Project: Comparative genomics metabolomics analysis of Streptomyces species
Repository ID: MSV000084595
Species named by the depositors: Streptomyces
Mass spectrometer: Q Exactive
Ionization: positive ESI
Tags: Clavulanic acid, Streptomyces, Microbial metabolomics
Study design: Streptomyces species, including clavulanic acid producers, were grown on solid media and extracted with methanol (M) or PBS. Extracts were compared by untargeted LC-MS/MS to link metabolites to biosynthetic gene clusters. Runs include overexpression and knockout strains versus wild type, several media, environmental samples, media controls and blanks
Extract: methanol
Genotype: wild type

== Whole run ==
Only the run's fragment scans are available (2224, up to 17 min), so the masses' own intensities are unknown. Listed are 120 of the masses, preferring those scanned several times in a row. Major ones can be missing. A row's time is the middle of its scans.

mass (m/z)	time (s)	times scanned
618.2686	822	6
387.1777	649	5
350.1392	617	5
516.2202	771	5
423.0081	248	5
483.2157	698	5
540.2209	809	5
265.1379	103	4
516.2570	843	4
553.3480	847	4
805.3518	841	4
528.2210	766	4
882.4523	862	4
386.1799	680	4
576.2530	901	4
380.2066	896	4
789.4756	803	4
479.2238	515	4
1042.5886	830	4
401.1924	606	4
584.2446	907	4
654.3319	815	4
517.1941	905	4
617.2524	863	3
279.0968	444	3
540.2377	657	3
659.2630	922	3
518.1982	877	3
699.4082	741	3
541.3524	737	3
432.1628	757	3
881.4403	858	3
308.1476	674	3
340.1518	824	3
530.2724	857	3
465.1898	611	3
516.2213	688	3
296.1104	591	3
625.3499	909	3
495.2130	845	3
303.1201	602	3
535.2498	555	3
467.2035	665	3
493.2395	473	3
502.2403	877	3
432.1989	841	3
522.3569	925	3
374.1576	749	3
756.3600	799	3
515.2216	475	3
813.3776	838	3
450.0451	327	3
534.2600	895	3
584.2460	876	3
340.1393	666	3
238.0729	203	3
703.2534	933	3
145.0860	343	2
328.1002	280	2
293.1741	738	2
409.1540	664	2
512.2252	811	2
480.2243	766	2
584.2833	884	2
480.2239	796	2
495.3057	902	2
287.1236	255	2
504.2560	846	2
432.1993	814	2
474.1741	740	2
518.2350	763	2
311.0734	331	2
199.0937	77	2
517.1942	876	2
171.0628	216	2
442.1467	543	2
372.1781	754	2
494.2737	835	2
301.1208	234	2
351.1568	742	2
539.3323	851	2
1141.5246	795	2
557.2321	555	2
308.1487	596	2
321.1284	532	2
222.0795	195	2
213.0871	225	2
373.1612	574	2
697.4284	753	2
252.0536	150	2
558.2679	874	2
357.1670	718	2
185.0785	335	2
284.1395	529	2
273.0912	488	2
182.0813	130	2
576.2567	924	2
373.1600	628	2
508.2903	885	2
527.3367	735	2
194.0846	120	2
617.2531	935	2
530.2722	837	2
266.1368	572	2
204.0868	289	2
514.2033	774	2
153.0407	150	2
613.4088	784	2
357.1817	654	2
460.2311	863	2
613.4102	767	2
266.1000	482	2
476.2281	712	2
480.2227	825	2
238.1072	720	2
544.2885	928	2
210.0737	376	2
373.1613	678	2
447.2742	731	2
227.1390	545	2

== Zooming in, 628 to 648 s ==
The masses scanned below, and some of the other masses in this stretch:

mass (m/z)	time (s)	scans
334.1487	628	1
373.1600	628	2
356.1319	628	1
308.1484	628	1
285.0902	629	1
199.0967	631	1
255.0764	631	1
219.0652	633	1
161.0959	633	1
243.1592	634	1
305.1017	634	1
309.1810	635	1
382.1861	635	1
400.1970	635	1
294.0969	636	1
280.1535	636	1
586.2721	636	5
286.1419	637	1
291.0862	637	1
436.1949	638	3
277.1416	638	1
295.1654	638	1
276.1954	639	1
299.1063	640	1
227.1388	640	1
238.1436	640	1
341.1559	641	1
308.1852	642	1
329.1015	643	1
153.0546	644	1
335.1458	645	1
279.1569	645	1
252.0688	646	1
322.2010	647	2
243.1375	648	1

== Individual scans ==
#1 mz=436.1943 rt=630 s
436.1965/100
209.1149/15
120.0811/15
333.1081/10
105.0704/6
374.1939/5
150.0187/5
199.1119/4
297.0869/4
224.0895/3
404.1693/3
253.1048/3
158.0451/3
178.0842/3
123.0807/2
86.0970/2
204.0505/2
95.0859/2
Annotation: Mass differences fit CH4O to 404.1693. Fragments with one fitting formula: 158.0451 C6H8NO4+, 123.0807 C8H11O+, 120.0811 C8H10N+, 105.0704 C8H9+, 95.0859 C7H11+, 86.0970 C5H12N+. Often a marker: 120.0811 (phenylalanine immonium), 86.0970 (leucine or isoleucine immonium); isomers are possible. No confident formula. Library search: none.

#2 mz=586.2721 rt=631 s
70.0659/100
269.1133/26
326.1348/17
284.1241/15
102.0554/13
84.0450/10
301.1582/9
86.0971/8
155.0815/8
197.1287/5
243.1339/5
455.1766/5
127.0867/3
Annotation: Likely formula C25H39N5O11 ([M+H]+, ion C25H40N5O11+). Class: Carboxylic acids and derivatives.
Peak assignments: 326.1348 = C14H20N3O6+; 284.1241 = C12H18N3O5+; 269.1133 = C12H17N2O5+; 243.1339 = C11H19N2O4+; 197.1287 = C10H17N2O2+; 155.0815 = C7H11N2O2+; 102.0554 = C4H8NO2+; 86.0971 = C5H12N+; 84.0450 = C4H6NO+; 70.0659 = C4H8N+

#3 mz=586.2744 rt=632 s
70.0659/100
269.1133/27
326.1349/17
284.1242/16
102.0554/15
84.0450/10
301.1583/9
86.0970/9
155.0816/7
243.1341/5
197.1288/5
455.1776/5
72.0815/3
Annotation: Likely formula C25H39N5O11 ([M+H]+, ion C25H40N5O11+). Class: Carboxylic acids and derivatives.
Peak assignments: 455.1776 = C19H27N4O9+; 326.1349 = C14H20N3O6+; 284.1242 = C12H18N3O5+; 269.1133 = C12H17N2O5+; 243.1341 = C11H19N2O4+; 197.1288 = C10H17N2O2+; 155.0816 = C7H11N2O2+; 102.0554 = C4H8NO2+; 86.0970 = C5H12N+; 84.0450 = C4H6NO+; 70.0659 = C4H8N+

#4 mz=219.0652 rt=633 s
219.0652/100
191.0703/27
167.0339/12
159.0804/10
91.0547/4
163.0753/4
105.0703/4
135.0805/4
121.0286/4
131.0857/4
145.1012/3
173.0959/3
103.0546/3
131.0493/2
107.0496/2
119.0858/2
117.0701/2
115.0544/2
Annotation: Composition C12H11O4+; not identified further.
Peak assignments: 219.0652 = C12H11O4+ (precursor); 191.0703 = C11H11O3+; 167.0339 = C8H7O4+; 163.0753 = C10H11O2+; 135.0805 = C9H11O+; 131.0857 = C10H11+; 131.0493 = C9H7O+; 121.0286 = C7H5O2+; 119.0858 = C9H11+; 117.0701 = C9H9+; 115.0544 = C9H7+; 107.0496 = C7H7O+; 105.0703 = C8H9+; 103.0546 = C8H7+; 91.0547 = C7H7+

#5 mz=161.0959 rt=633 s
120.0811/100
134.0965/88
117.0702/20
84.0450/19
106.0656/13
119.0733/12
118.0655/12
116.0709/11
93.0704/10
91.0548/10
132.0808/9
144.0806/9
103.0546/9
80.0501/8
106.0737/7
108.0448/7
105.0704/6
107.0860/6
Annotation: Fragments with one fitting formula: 132.0808 C9H10N+, 120.0811 C8H10N+, 118.0655 C8H8N+, 117.0702 C9H9+, 107.0860 C8H11+, 106.0656 C7H8N+, 105.0704 C8H9+, 103.0546 C8H7+, 93.0704 C7H9+, 91.0548 C7H7+. Often a marker: 120.0811 (phenylalanine immonium); isomers are possible. No confident formula. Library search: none.

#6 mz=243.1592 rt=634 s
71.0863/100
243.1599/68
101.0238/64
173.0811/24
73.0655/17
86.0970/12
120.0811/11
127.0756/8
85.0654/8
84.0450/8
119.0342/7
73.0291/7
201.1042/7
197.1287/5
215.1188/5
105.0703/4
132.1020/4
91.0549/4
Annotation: Fragments with one fitting formula: 173.0811 C8H13O4+, 127.0756 C7H11O2+, 120.0811 C8H10N+, 119.0342 C4H7O4+, 101.0238 C4H5O3+, 86.0970 C5H12N+, 85.0654 C5H9O+, 73.0655 C4H9O+, 73.0291 C3H5O2+. No confident formula. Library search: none.

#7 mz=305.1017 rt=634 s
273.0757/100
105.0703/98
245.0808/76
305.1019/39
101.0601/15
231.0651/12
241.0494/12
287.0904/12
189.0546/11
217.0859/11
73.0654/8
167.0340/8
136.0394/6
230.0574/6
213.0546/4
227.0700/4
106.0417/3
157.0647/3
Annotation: Composition C16H17O6+; not identified further.
Peak assignments: 305.1019 = C16H17O6+ (precursor); 273.0757 = C15H13O5+; 245.0808 = C14H13O4+; 241.0494 = C14H9O4+; 231.0651 = C13H11O4+; 217.0859 = C13H13O3+; 213.0546 = C13H9O3+; 189.0546 = C11H9O3+; 167.0340 = C8H7O4+; 105.0703 = C8H9+; 101.0601 = C5H9O2+; 73.0654 = C4H9O+

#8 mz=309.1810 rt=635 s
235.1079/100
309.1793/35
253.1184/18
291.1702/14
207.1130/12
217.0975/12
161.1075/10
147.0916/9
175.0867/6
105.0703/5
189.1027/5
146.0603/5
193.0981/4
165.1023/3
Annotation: Likely formula C16H24N2O4 ([M+H]+, ion C16H25N2O4+).
Peak assignments: 309.1793 = C16H25N2O4+ (precursor); 291.1702 = C16H23N2O3+; 253.1184 = C12H17N2O4+; 235.1079 = C12H15N2O3+; 207.1130 = C11H15N2O2+; 189.1027 = C11H13N2O+; 175.0867 = C10H11N2O+; 161.1075 = C10H13N2+; 147.0916 = C9H11N2+; 146.0603 = C9H8NO+; 105.0703 = C8H9+

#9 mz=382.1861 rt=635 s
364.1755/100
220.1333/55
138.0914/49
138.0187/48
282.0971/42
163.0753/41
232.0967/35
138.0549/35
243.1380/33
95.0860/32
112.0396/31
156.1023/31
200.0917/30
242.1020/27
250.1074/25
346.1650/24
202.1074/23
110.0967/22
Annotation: Likely formula C19H27NO7 ([M+H]+, ion C19H28NO7+).
Peak assignments: 364.1755 = C19H26NO6+; 346.1650 = C19H24NO5+; 282.0971 = C13H16NO6+; 250.1074 = C13H16NO4+; 243.1380 = C16H19O2+; 242.1020 = C11H16NO5+; 232.0967 = C13H14NO3+; 220.1333 = C13H18NO2+; 202.1074 = C9H16NO4+; 200.0917 = C9H14NO4+; 163.0753 = C10H11O2+; 156.1023 = C8H14NO2+; 138.0914 = C8H12NO+; 138.0549 = C7H8NO2+; 138.0187 = C6H4NO3+; 112.0396 = C5H6NO2+; 110.0967 = C7H12N+; 95.0860 = C7H11+

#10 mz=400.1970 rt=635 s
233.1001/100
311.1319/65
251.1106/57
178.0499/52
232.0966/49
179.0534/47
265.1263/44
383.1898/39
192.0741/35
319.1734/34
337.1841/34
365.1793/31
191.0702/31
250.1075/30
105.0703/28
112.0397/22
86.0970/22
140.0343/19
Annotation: Best ion formula, uncertain: C19H30NO8+. Another ion of the same compound would help confirm this.

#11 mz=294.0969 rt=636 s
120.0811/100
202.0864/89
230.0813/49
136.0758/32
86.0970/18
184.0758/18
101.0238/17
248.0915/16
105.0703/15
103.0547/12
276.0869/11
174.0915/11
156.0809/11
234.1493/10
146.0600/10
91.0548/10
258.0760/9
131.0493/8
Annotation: Likely formula C14H15NO6 ([M+H]+, ion C14H16NO6+). Class: Carboxylic acids and derivatives.
Chance of each structure for C14H15NO6 [M+H]+: O=C(O)CCC(=O)C(=O)NC(Cc1ccccc1)C(=O)O (in silico) (0.19); O=C(CCC(=O)C(=O)O)NC(Cc1ccccc1)C(=O)O (in silico) (0.03); not listed (0.78)
Peak assignments: 276.0869 = C14H14NO5+; 258.0760 = C14H12NO4+; 248.0915 = C13H14NO4+; 230.0813 = C13H12NO3+; 202.0864 = C12H12NO2+; 184.0758 = C12H10NO+; 174.0915 = C11H12NO+; 156.0809 = C11H10N+; 146.0600 = C9H8NO+; 136.0758 = C8H10NO+; 131.0493 = C9H7O+; 120.0811 = C8H10N+; 105.0703 = C8H9+; 103.0547 = C8H7+; 101.0238 = C4H5O3+; 91.0548 = C7H7+

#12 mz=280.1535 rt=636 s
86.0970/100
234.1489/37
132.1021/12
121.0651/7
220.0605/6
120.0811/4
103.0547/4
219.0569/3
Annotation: Composition C15H22NO4+; not identified further. Class: Carboxylic acids and derivatives.
Peak assignments: 234.1489 = C14H20NO2+; 132.1021 = C6H14NO2+; 121.0651 = C8H9O+; 120.0811 = C8H10N+; 86.0970 = C5H12N+

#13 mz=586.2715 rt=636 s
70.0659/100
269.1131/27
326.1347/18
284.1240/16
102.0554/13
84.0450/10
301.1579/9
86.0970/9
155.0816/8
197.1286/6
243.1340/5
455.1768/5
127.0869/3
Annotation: Likely formula C25H39N5O11 ([M+H]+, ion C25H40N5O11+). Class: Carboxylic acids and derivatives.
Peak assignments: 455.1768 = C19H27N4O9+; 326.1347 = C14H20N3O6+; 284.1240 = C12H18N3O5+; 269.1131 = C12H17N2O5+; 243.1340 = C11H19N2O4+; 197.1286 = C10H17N2O2+; 155.0816 = C7H11N2O2+; 102.0554 = C4H8NO2+; 86.0970 = C5H12N+; 84.0450 = C4H6NO+; 70.0659 = C4H8N+

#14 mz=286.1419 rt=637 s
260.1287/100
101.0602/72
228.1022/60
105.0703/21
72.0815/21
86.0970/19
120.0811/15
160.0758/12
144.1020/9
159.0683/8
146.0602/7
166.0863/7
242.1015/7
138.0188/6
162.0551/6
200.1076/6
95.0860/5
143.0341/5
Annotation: Likely formula C15H21NO3 ([M+Na]+, ion C15H21NNaO3+). Another ion of the same compound would help confirm this.
Peak assignments: 200.1076 = C13H14NO+; 166.0863 = C9H12NO2+; 162.0551 = C9H8NO2+; 160.0758 = C10H10NO+; 146.0602 = C9H8NO+; 144.1020 = C7H14NO2+; 138.0188 = C6H4NO3+; 120.0811 = C8H10N+; 105.0703 = C8H9+; 101.0602 = C5H9O2+; 95.0860 = C7H11+; 86.0970 = C5H12N+; 72.0815 = C4H10N+

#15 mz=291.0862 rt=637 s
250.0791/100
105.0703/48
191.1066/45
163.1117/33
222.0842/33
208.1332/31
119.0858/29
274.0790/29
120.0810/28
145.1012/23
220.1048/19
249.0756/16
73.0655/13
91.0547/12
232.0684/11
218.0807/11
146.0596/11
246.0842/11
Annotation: Mass differences fit C2H2O to 249.0756. Fragments with one fitting formula: 145.1012 C11H13+, 120.0810 C8H10N+, 119.0858 C9H11+, 105.0703 C8H9+, 91.0547 C7H7+, 73.0655 C4H9O+. Often a marker: 120.0810 (phenylalanine immonium); isomers are possible. No confident formula. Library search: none.

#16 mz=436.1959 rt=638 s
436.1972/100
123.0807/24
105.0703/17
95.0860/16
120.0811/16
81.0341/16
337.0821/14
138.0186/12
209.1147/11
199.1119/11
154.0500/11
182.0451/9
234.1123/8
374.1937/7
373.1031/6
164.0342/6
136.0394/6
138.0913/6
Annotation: Fragments with one fitting formula: 154.0500 C7H8NO3+, 138.0913 C8H12NO+, 123.0807 C8H11O+, 120.0811 C8H10N+, 105.0703 C8H9+, 95.0860 C7H11+, 81.0341 C5H5O+. Often a marker: 120.0811 (phenylalanine immonium); isomers are possible. Candidate ion formulas, none certain: C22H30NO8+ 0.15. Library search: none.

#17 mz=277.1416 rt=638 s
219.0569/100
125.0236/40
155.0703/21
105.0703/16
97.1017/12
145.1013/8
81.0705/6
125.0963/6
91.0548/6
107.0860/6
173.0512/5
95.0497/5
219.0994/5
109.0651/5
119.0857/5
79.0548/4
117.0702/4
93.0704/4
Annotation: Best ion formula, uncertain: C14H22NaO4+. Another ion of the same compound would help confirm this. Much of the strong signal is not assigned to this ion.

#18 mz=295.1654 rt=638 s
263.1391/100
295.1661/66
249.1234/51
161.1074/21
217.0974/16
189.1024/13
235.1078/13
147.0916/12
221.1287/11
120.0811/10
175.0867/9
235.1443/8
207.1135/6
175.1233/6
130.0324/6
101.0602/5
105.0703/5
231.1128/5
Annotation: Best ion formula, uncertain: C15H23N2O4+.
Peak assignments: 295.1661 = C15H23N2O4+ (precursor); 263.1391 = C14H19N2O3+; 249.1234 = C13H17N2O3+; 235.1443 = C13H19N2O2+; 235.1078 = C12H15N2O3+; 231.1128 = C13H15N2O2+; 221.1287 = C12H17N2O2+; 217.0974 = C12H13N2O2+; 207.1135 = C11H15N2O2+; 189.1024 = C11H13N2O+; 175.1233 = C11H15N2+; 175.0867 = C10H11N2O+; 161.1074 = C10H13N2+; 147.0916 = C9H11N2+; 120.0811 = C8H10N+; 105.0703 = C8H9+; 101.0602 = C5H9O2+

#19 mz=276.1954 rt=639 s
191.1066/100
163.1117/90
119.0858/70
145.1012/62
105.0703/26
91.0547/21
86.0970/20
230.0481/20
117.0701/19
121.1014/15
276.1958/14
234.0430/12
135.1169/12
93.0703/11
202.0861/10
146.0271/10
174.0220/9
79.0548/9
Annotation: Likely formula C17H25NO2 ([M+H]+, ion C17H26NO2+).
Peak assignments: 276.1958 = C17H26NO2+ (precursor); 191.1066 = C12H15O2+; 163.1117 = C11H15O+; 145.1012 = C11H13+; 135.1169 = C10H15+; 121.1014 = C9H13+; 119.0858 = C9H11+; 117.0701 = C9H9+; 105.0703 = C8H9+; 93.0703 = C7H9+; 91.0547 = C7H7+; 86.0970 = C5H12N+; 79.0548 = C6H7+

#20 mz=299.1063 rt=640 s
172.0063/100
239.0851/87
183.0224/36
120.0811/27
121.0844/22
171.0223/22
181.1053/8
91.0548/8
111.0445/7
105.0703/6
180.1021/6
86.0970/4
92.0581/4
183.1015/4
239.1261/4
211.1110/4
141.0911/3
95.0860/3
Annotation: Mass differences fit C2H4O2 to 239.0851. Candidate ion formulas, none certain: C13H19N2O4S+ 0.53. If right, neutral C13H18N2O4S, [M+H]+. If C13H19N2O4S+: peaks explained: 239.0851 C11H15N2O2S+, 183.0224 C7H7N2O2S+, 181.1053 C11H17S+, 180.1021 C10H14NO2+, 172.0063 C6H6NO3S+, 171.0223 C6H7N2O2S+, 120.0811 C8H10N+, 111.0445 C6H7O2+, 105.0703 C8H9+, 91.0548 C7H7+, 86.0970 C5H12N+. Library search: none.

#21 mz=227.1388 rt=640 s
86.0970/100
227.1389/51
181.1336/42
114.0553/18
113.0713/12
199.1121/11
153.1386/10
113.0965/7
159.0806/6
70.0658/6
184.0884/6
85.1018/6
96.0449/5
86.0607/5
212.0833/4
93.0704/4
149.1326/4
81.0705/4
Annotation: Likely formula C11H18N2O3 ([M+H]+, ion C11H19N2O3+). Class: Carboxylic acids and derivatives.
Chance of each structure for C11H18N2O3 [M+H]+: CC(C)CC1NC(=O)C2C(O)CCN2C1=O (0.03); CCC(C)C1NC(=O)C2C(O)CCN2C1=O (0.03); CC(C)CC1N=C(O)C2CCC(O)N2C1=O (0.03); Staphyloamide A, CCC(C)C1NC(=O)C2(O)CCCN2C1=O (0.03); not listed (0.88)
Peak assignments: 227.1389 = C11H19N2O3+ (precursor); 181.1336 = C10H17N2O+; 153.1386 = C9H17N2+; 114.0553 = C5H8NO2+; 113.0965 = C7H13O+; 113.0713 = C5H9N2O+; 96.0449 = C5H6NO+; 86.0970 = C5H12N+; 86.0607 = C4H8NO+; 85.1018 = C6H13+; 70.0658 = C4H8N+

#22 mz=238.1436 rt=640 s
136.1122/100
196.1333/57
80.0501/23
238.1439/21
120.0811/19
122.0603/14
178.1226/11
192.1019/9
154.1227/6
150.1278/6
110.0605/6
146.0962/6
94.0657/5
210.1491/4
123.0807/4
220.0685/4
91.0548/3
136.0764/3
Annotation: Likely formula C13H19NO3 ([M+H]+, ion C13H20NO3+).
Peak assignments: 238.1439 = C13H20NO3+ (precursor); 210.1491 = C12H20NO2+; 196.1333 = C11H18NO2+; 192.1019 = C11H14NO2+; 178.1226 = C11H16NO+; 154.1227 = C9H16NO+; 150.1278 = C10H16N+; 146.0962 = C10H12N+; 136.1122 = C9H14N+; 122.0603 = C7H8NO+; 120.0811 = C8H10N+; 110.0605 = C6H8NO+; 94.0657 = C6H8N+; 80.0501 = C5H6N+

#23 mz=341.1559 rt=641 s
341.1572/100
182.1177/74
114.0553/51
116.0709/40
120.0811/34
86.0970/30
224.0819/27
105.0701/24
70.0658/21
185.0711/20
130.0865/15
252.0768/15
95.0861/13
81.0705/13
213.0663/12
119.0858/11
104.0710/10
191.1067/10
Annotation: Fragments with one fitting formula: 130.0865 C6H12NO2+, 120.0811 C8H10N+, 119.0858 C9H11+, 116.0709 C5H10NO2+, 114.0553 C5H8NO2+, 105.0701 C8H9+, 104.0710 C4H10NO2+, 95.0861 C7H11+, 86.0970 C5H12N+, 81.0705 C6H9+, 70.0658 C4H8N+. Often a marker: 120.0811 (phenylalanine immonium), 86.0970 (leucine or isoleucine immonium), 70.0658 (proline immonium); isomers are possible. Candidate ion formulas, none certain: C12H25N2O9+ 0.41. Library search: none.

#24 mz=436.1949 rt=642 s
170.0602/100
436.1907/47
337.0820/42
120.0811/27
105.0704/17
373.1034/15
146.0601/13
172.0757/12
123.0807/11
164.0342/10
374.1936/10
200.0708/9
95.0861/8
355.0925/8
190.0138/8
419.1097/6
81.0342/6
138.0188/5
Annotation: Fragments with one fitting formula: 164.0342 C8H6NO3+, 123.0807 C8H11O+, 120.0811 C8H10N+, 105.0704 C8H9+, 95.0861 C7H11+, 81.0342 C5H5O+. Often a marker: 120.0811 (phenylalanine immonium); isomers are possible. No confident formula. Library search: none.

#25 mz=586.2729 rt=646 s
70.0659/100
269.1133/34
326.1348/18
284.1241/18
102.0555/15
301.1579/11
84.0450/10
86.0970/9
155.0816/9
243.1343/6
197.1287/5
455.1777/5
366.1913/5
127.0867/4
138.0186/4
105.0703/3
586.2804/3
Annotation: Likely formula C25H39N5O11 ([M+H]+, ion C25H40N5O11+). Class: Carboxylic acids and derivatives.
Peak assignments: 455.1777 = C19H27N4O9+; 366.1913 = C19H28NO6+; 326.1348 = C14H20N3O6+; 301.1579 = C20H19N3+•; 284.1241 = C12H18N3O5+; 269.1133 = C12H17N2O5+; 243.1343 = C11H19N2O4+; 197.1287 = C10H17N2O2+; 155.0816 = C7H11N2O2+; 127.0867 = C6H11N2O+; 102.0555 = C4H8NO2+; 86.0970 = C5H12N+; 84.0450 = C4H6NO+; 70.0659 = C4H8N+

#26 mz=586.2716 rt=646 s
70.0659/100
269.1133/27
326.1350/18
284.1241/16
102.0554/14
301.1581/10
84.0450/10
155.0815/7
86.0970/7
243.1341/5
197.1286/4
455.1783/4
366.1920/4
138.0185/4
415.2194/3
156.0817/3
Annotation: Likely formula C25H39N5O11 ([M+H]+, ion C25H40N5O11+). Class: Carboxylic acids and derivatives.
Peak assignments: 455.1783 = C19H27N4O9+; 366.1920 = C19H28NO6+; 326.1350 = C14H20N3O6+; 284.1241 = C12H18N3O5+; 269.1133 = C12H17N2O5+; 243.1341 = C11H19N2O4+; 197.1286 = C10H17N2O2+; 155.0815 = C7H11N2O2+; 102.0554 = C4H8NO2+; 86.0970 = C5H12N+; 84.0450 = C4H6NO+; 70.0659 = C4H8N+

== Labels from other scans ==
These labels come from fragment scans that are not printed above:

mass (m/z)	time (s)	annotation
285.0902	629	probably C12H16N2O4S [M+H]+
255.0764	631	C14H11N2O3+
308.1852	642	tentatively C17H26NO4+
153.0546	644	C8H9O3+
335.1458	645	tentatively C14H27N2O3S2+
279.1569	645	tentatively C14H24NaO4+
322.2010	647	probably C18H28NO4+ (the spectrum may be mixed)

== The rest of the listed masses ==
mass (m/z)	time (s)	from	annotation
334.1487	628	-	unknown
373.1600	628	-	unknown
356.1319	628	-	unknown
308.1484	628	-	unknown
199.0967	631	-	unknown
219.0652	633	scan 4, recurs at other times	C12H11O4+ (perhaps background, or a peak's tail)
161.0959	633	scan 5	unknown
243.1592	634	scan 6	unknown
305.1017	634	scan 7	C16H17O6+
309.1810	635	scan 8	probably C16H24N2O4 [M+H]+
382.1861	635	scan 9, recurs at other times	probably C19H27NO7 [M+H]+ (perhaps background, or a peak's tail)
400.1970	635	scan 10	tentatively C19H30NO8+
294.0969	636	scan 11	probably C14H15NO6 [M+H]+
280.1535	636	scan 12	C15H22NO4+
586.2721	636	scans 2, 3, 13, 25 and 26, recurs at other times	probably C25H39N5O11 [M+H]+ (perhaps background, or a peak's tail)
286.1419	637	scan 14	probably C15H21NO3 [M+Na]+
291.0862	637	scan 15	unknown
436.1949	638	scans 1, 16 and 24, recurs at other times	unknown (perhaps background, or a peak's tail)
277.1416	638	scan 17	tentatively C14H22NaO4+ (the spectrum may be mixed)
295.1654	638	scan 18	tentatively C15H23N2O4+
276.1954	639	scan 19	probably C17H25NO2 [M+H]+
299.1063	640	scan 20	unknown
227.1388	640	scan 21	probably C11H18N2O3 [M+H]+
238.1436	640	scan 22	probably C13H19NO3 [M+H]+
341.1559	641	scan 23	unknown
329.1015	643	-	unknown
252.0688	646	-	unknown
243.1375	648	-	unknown